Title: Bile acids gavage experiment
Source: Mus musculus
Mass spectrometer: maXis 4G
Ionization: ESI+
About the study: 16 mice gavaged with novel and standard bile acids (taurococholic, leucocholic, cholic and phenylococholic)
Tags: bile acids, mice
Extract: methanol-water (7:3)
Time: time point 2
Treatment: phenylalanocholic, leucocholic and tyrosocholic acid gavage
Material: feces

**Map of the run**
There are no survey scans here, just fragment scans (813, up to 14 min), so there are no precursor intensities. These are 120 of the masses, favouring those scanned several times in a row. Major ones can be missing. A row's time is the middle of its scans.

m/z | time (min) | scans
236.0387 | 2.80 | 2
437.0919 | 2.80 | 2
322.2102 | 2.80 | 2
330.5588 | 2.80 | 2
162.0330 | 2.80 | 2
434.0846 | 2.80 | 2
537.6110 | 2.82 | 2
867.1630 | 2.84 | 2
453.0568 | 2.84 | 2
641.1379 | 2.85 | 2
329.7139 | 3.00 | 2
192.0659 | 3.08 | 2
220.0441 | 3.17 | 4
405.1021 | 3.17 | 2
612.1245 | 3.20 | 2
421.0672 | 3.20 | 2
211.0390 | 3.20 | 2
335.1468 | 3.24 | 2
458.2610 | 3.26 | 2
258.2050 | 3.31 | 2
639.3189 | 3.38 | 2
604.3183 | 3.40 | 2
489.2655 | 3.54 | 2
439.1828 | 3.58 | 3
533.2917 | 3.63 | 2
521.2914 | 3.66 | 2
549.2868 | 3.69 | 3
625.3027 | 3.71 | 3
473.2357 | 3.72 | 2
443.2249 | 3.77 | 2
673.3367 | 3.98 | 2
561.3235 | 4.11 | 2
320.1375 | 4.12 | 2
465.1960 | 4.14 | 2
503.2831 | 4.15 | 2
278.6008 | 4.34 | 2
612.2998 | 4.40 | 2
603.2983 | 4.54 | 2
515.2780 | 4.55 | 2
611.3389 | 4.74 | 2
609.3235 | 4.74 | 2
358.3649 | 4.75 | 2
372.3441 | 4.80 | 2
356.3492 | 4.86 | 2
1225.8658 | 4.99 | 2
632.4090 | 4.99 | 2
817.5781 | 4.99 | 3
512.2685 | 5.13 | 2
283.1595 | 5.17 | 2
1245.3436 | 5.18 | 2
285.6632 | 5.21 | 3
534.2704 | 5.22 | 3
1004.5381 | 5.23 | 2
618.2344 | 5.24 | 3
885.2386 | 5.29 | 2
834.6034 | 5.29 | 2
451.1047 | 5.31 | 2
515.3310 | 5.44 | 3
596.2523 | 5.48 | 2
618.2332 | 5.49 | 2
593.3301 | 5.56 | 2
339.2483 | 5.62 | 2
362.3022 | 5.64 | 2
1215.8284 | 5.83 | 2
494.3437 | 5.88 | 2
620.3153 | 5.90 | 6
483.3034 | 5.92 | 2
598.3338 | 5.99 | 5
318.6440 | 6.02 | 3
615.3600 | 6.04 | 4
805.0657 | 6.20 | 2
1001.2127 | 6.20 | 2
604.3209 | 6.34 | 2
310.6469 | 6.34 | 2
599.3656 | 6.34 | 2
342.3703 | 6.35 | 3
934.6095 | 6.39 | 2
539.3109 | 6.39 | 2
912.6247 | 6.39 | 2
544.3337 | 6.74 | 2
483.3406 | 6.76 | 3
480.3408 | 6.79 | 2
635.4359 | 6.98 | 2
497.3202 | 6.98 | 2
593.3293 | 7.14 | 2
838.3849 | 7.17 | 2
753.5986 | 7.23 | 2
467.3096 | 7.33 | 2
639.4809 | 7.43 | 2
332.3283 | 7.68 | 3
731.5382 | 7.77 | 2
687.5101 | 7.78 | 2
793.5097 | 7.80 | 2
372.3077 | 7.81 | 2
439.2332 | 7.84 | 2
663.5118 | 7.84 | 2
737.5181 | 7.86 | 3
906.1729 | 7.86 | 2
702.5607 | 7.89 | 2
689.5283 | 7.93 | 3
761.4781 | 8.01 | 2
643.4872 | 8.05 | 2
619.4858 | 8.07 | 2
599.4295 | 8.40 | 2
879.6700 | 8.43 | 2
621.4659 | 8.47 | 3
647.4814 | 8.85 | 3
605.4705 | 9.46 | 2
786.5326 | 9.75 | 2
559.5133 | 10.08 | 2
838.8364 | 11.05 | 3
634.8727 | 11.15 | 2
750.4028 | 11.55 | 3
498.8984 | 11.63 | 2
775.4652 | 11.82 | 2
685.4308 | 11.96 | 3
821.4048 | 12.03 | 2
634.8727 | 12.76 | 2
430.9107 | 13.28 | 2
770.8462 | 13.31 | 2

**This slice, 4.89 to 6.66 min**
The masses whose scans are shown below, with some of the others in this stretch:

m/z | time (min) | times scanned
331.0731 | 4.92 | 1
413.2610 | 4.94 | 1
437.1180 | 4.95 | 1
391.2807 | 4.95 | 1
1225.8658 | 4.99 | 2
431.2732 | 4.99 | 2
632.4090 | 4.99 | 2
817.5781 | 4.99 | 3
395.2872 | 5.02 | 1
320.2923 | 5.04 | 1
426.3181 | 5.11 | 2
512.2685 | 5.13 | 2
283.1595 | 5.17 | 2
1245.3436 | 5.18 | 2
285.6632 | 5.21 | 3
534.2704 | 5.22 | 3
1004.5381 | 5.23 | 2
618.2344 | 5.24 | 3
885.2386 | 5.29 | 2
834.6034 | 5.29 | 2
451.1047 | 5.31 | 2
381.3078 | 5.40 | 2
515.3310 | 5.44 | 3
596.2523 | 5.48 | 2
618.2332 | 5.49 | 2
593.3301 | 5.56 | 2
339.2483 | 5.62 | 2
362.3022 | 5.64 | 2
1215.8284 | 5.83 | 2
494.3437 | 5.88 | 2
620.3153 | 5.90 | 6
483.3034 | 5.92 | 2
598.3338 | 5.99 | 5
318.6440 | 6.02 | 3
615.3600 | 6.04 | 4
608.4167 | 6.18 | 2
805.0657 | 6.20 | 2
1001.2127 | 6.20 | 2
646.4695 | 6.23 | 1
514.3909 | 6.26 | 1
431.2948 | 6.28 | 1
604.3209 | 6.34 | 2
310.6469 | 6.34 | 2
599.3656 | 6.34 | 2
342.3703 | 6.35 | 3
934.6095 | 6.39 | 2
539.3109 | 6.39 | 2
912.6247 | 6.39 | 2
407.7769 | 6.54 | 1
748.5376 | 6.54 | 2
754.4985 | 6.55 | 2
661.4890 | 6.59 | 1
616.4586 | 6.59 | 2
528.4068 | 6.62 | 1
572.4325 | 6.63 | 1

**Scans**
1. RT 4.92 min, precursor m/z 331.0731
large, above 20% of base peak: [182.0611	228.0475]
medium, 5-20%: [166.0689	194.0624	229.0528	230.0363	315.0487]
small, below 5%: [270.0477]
Ion formula probably C16H15N2O4S+. Estimated probability 0.64.
Fragment ions:
- m/z 228.0475 C13H10NOS+
- m/z 194.0624 C10H12NOS+
- m/z 182.0611 C12H8NO+

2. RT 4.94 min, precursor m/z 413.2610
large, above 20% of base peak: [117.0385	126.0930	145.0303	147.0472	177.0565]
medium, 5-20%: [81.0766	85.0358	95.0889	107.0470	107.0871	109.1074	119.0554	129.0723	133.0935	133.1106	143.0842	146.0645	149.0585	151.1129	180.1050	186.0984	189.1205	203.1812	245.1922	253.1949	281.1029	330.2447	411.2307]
Ion formula probably C24H38NaO4+. Another ion of the same compound would help confirm this. Much of the strong signal is not assigned to this ion.

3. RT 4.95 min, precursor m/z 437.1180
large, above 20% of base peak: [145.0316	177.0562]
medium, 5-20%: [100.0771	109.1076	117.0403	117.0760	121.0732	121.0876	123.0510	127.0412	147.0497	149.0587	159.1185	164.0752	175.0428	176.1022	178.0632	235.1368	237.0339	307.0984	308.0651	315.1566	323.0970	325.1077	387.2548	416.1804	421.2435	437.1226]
By mass alone: 100.0771 C5H10NO+. Formula: undetermined. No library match.

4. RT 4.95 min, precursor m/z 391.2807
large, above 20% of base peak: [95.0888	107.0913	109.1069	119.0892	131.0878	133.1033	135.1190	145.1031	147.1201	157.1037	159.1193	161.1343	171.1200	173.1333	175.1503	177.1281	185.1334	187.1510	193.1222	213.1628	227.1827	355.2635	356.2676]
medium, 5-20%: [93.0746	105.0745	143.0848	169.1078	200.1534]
The ion is C24H39O4+. A better scan would help confirm this. Much of the strong signal is not assigned to this ion.

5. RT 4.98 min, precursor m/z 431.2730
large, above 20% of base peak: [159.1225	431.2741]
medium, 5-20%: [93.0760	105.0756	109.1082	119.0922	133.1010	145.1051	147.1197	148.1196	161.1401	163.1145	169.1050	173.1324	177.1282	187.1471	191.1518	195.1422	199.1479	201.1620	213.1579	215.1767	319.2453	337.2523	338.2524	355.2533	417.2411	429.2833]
The ion is C24H40NaO5+. A better scan would help confirm this.

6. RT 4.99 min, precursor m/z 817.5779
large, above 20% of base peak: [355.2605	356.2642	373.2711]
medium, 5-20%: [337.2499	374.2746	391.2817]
The ion is C48H81O10+. A better scan would help confirm this.

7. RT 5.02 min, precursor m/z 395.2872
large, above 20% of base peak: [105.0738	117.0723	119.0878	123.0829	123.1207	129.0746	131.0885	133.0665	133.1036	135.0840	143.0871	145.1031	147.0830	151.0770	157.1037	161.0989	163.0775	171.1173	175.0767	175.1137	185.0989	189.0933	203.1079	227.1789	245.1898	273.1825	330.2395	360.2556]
By mass alone: 171.1173 C13H15+. Formula: undetermined. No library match.

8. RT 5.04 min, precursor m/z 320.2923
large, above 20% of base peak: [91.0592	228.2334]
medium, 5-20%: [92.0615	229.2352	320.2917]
C21H38NO+; most likely C21H38NO as [M]+. No structure assigned. Much of the strong signal is not assigned to this ion.

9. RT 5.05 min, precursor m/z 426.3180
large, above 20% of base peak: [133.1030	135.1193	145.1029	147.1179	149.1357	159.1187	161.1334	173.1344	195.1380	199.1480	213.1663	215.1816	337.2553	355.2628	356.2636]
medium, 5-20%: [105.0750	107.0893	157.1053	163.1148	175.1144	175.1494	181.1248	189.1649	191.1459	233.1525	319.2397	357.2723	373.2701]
The ion is C24H44NO5+. A better scan would help confirm this. Much of the strong signal is not assigned to this ion.

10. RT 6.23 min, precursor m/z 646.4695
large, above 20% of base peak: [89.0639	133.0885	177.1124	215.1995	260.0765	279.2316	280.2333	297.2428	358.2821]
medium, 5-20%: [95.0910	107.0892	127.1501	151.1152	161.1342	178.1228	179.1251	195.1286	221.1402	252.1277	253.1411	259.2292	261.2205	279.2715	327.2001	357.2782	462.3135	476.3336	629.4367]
Ion formula probably C31H68NO12+. Estimated probability 0.58.
Fragment ions:
- m/z 327.2001 C14H31O8+
- m/z 297.2428 C18H33O3+
- m/z 279.2316 C18H31O2+
- m/z 261.2205 C18H29O+
- m/z 260.0765 C10H14NO7+
- m/z 221.1402 C10H21O5+
- m/z 215.1995 C13H27O2+
- m/z 178.1228 C11H16NO+
- m/z 177.1124 C8H17O4+

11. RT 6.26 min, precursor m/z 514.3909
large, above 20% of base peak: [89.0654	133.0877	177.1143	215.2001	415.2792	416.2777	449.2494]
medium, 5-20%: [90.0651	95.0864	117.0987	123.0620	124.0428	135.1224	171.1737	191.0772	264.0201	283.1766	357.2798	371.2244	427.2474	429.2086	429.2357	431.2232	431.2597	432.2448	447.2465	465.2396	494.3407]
Ion formula probably C25H56NO9+.

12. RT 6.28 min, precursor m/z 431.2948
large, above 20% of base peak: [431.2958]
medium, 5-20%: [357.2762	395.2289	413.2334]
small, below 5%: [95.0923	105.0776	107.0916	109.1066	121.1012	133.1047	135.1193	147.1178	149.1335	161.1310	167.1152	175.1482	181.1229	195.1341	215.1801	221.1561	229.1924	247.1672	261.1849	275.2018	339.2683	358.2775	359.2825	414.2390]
By mass alone: 149.1335 C11H17+, 147.1178 C11H15+, 121.1012 C9H13+. Formula: undetermined. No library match.

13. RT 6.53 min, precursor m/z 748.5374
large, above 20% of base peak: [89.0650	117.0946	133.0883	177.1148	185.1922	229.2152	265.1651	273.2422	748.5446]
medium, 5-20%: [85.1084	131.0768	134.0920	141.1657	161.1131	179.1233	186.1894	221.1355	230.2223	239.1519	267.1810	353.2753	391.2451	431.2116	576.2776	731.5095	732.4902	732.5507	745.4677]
Ion formula probably C36H78NO14+. Estimated probability 0.68.
Fragment ions:
- m/z 748.5446 precursor
- m/z 273.2422 C16H33O3+
- m/z 267.1810 C12H27O6+
- m/z 265.1651 C12H25O6+
- m/z 229.2152 C14H29O2+
- m/z 177.1148 C11H15NO+•

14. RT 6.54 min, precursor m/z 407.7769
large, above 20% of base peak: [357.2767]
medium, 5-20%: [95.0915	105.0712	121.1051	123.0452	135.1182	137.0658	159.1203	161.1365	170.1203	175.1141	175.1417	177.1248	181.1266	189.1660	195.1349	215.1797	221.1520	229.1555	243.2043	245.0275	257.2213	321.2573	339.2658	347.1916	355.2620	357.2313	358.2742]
By mass alone: 135.1182 C10H15+, 123.0452 C7H7O2+, 105.0712 C8H9+. Formula: undetermined. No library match.

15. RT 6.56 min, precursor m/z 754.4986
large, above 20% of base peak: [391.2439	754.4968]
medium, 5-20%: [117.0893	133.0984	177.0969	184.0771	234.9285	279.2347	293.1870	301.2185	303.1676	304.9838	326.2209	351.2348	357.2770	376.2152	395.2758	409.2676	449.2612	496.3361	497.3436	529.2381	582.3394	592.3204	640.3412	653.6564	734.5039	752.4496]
A weak lead: PS 35:3, C41H74NO10P, [M+H-H2O]+. Estimated probability 0.65.
Fragment ions:
- m/z 754.4968 precursor
- m/z 497.3436 C28H50O5P+
- m/z 395.2758 C30H35+
- m/z 391.2439 C30H31+
- m/z 376.2152 C21H30NO5+
- m/z 357.2770 C24H37O2+
- m/z 351.2348 C24H31O2+
- m/z 301.2185 C20H29O2+
- m/z 293.1870 C14H30O4P+
- m/z 184.0771 C12H10NO+

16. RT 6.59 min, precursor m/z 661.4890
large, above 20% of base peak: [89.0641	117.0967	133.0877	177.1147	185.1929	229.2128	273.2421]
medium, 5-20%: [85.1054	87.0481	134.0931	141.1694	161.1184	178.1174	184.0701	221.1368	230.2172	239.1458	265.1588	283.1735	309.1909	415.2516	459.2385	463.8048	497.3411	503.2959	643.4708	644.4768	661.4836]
Formula: undetermined. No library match.

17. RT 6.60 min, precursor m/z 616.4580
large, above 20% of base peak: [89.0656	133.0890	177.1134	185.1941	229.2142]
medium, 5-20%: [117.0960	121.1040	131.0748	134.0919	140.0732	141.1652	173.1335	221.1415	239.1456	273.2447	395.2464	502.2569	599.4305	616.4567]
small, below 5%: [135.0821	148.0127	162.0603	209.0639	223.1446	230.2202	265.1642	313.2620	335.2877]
Ion formula probably C30H66NO11+. A better scan would help confirm this. Estimated probability 0.81.
Fragment ions:
- m/z 616.4567 precursor
- m/z 273.2447 C16H33O3+
- m/z 265.1642 C12H25O6+
- m/z 221.1415 C13H19NO2+•
- m/z 177.1134 C8H17O4+
- m/z 173.1335 C13H17+
- m/z 141.1652 C10H21+

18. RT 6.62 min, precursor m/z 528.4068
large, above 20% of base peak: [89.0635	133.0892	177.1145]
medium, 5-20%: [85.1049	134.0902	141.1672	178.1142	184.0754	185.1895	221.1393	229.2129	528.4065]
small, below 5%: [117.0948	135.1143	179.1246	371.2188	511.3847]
Ion formula probably C26H58NO9+. Estimated probability 0.75.
Fragment ions:
- m/z 528.4065 precursor
- m/z 511.3847 C26H55O9+ loss of NH3
- m/z 221.1393 C10H21O5+
- m/z 185.1895 C12H25O+
- m/z 177.1145 C11H15NO+•

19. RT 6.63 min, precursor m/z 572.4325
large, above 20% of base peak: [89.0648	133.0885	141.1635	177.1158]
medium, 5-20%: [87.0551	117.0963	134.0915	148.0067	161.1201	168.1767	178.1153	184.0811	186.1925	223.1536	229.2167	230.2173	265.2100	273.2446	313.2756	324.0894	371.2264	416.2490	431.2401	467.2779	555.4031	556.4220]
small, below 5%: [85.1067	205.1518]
Ion formula probably C28H62NO10+. Estimated probability 0.58.
Fragment ions:
- m/z 416.2490 C17H38NO10+
- m/z 371.2264 C16H35O9+
- m/z 313.2756 C19H37O3+
- m/z 273.2446 C16H33O3+
- m/z 229.2167 C14H29O2+
- m/z 223.1536 C10H23O5+
- m/z 184.0811 C5H14NO6+
- m/z 177.1158 C11H15NO+•
- m/z 141.1635 C10H21+

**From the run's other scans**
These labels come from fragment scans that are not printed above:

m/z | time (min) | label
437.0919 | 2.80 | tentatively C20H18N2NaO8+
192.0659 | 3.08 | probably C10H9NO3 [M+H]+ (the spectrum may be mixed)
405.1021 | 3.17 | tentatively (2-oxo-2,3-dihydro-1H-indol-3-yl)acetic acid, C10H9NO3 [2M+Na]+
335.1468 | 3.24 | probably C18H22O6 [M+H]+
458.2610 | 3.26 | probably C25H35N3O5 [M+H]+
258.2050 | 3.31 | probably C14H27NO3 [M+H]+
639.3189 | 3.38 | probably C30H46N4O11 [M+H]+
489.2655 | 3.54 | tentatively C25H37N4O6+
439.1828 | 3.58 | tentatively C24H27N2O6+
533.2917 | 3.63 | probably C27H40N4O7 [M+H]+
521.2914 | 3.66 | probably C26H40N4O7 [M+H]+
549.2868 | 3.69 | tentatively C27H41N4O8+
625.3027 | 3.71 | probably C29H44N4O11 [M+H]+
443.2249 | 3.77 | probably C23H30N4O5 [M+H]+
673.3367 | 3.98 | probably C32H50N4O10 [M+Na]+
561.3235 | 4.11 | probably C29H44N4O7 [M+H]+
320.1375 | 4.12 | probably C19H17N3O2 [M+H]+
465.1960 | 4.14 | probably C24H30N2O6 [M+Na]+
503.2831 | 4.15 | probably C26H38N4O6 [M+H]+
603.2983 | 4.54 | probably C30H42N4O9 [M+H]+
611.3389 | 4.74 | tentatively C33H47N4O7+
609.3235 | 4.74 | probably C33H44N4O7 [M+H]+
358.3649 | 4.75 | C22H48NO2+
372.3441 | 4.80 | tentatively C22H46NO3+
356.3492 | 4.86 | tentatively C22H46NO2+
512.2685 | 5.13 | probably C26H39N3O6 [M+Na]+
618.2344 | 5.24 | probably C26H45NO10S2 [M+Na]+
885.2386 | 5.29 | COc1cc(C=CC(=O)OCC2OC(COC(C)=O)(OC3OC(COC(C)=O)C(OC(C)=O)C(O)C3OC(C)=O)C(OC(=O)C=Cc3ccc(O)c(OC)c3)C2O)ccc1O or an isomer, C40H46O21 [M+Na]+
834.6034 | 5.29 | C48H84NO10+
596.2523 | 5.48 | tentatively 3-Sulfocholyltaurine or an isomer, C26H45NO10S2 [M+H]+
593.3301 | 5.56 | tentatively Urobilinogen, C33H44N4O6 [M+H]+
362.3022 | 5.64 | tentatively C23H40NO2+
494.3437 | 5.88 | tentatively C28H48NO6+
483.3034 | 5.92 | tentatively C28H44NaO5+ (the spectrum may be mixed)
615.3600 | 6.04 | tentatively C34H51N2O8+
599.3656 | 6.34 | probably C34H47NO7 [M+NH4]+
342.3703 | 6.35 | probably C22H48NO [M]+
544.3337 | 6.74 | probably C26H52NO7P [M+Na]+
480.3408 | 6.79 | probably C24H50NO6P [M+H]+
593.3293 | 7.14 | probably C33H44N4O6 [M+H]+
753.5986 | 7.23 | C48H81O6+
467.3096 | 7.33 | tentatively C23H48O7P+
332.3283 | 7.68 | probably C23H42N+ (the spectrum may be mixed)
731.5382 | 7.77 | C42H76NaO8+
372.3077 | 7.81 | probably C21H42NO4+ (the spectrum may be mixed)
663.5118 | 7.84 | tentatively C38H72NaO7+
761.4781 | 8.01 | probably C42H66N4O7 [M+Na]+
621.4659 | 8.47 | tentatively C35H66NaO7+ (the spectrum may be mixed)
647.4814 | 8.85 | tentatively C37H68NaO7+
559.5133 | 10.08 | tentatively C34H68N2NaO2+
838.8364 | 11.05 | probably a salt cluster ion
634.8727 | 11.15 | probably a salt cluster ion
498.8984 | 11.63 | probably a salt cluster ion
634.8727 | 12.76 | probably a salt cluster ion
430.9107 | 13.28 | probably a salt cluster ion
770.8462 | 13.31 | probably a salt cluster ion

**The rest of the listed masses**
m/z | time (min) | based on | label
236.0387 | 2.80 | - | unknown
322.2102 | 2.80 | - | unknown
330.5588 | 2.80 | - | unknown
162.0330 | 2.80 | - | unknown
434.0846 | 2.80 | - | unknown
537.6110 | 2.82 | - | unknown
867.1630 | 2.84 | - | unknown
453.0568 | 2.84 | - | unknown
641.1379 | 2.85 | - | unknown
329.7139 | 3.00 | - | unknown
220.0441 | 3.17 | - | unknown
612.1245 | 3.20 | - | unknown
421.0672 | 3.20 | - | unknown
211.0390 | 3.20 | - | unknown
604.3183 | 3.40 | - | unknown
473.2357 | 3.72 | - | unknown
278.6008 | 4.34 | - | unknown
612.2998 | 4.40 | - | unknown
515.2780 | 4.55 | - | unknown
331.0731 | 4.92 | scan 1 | tentatively C16H15N2O4S+
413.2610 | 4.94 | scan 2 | tentatively C24H38NaO4+ (the spectrum may be mixed)
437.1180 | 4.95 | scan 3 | unknown
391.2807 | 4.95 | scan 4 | probably C24H39O4+ (the spectrum may be mixed)
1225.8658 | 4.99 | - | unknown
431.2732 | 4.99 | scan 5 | probably C24H40NaO5+
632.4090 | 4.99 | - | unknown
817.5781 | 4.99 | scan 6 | probably C48H81O10+
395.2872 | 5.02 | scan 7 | unknown
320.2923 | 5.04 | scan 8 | probably C21H38NO [M]+ (the spectrum may be mixed)
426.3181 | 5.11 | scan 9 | probably C24H44NO5+ (the spectrum may be mixed)
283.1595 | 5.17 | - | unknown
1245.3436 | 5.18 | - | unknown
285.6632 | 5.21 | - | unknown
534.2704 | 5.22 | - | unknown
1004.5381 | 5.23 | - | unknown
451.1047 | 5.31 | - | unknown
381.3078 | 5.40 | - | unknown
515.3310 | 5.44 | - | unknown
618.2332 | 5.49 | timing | probably [M+Na]+ of the molecule that gives 596.2523 (tentatively 3-Sulfocholyltaurine or an isomer)
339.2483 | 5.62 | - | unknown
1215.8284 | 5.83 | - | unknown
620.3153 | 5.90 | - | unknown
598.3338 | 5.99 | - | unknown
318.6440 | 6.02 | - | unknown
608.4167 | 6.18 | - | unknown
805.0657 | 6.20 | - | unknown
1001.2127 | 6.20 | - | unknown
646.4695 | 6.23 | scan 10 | tentatively C31H68NO12+
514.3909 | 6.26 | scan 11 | tentatively C25H56NO9+
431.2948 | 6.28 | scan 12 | unknown
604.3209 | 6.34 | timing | probably [M+Na]+ of the molecule that gives 599.3656 (C34H47NO7)
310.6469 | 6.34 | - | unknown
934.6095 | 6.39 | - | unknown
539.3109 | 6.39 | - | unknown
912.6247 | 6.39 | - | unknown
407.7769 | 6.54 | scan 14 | unknown
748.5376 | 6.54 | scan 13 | tentatively C36H78NO14+
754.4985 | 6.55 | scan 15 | tentatively PS 35:3, C41H74NO10P [M+H-H2O]+
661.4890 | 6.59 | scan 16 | unknown
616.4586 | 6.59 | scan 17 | tentatively C30H66NO11+
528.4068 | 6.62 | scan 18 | tentatively C26H58NO9+
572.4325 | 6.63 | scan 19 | tentatively C28H62NO10+
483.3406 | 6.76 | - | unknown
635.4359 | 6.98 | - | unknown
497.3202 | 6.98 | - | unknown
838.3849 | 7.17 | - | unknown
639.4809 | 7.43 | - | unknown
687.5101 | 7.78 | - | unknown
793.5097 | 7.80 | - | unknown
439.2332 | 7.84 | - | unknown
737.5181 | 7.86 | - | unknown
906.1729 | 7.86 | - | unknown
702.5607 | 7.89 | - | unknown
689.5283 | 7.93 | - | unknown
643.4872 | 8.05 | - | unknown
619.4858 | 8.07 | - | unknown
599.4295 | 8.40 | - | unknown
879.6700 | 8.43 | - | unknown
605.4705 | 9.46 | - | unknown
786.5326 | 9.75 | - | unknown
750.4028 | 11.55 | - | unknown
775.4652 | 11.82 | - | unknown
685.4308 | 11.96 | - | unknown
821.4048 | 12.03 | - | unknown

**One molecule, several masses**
- At 5.48 min, 2 masses probably come from one molecule, tentatively 3-Sulfocholyltaurine or an isomer (C26H45NO10S2): 596.2523 [M+H]+ and 618.2332 [M+Na]+.
- At 6.34 min, 2 masses probably come from one molecule, C34H47NO7: 599.3656 [M+NH4]+ and 604.3209 [M+Na]+.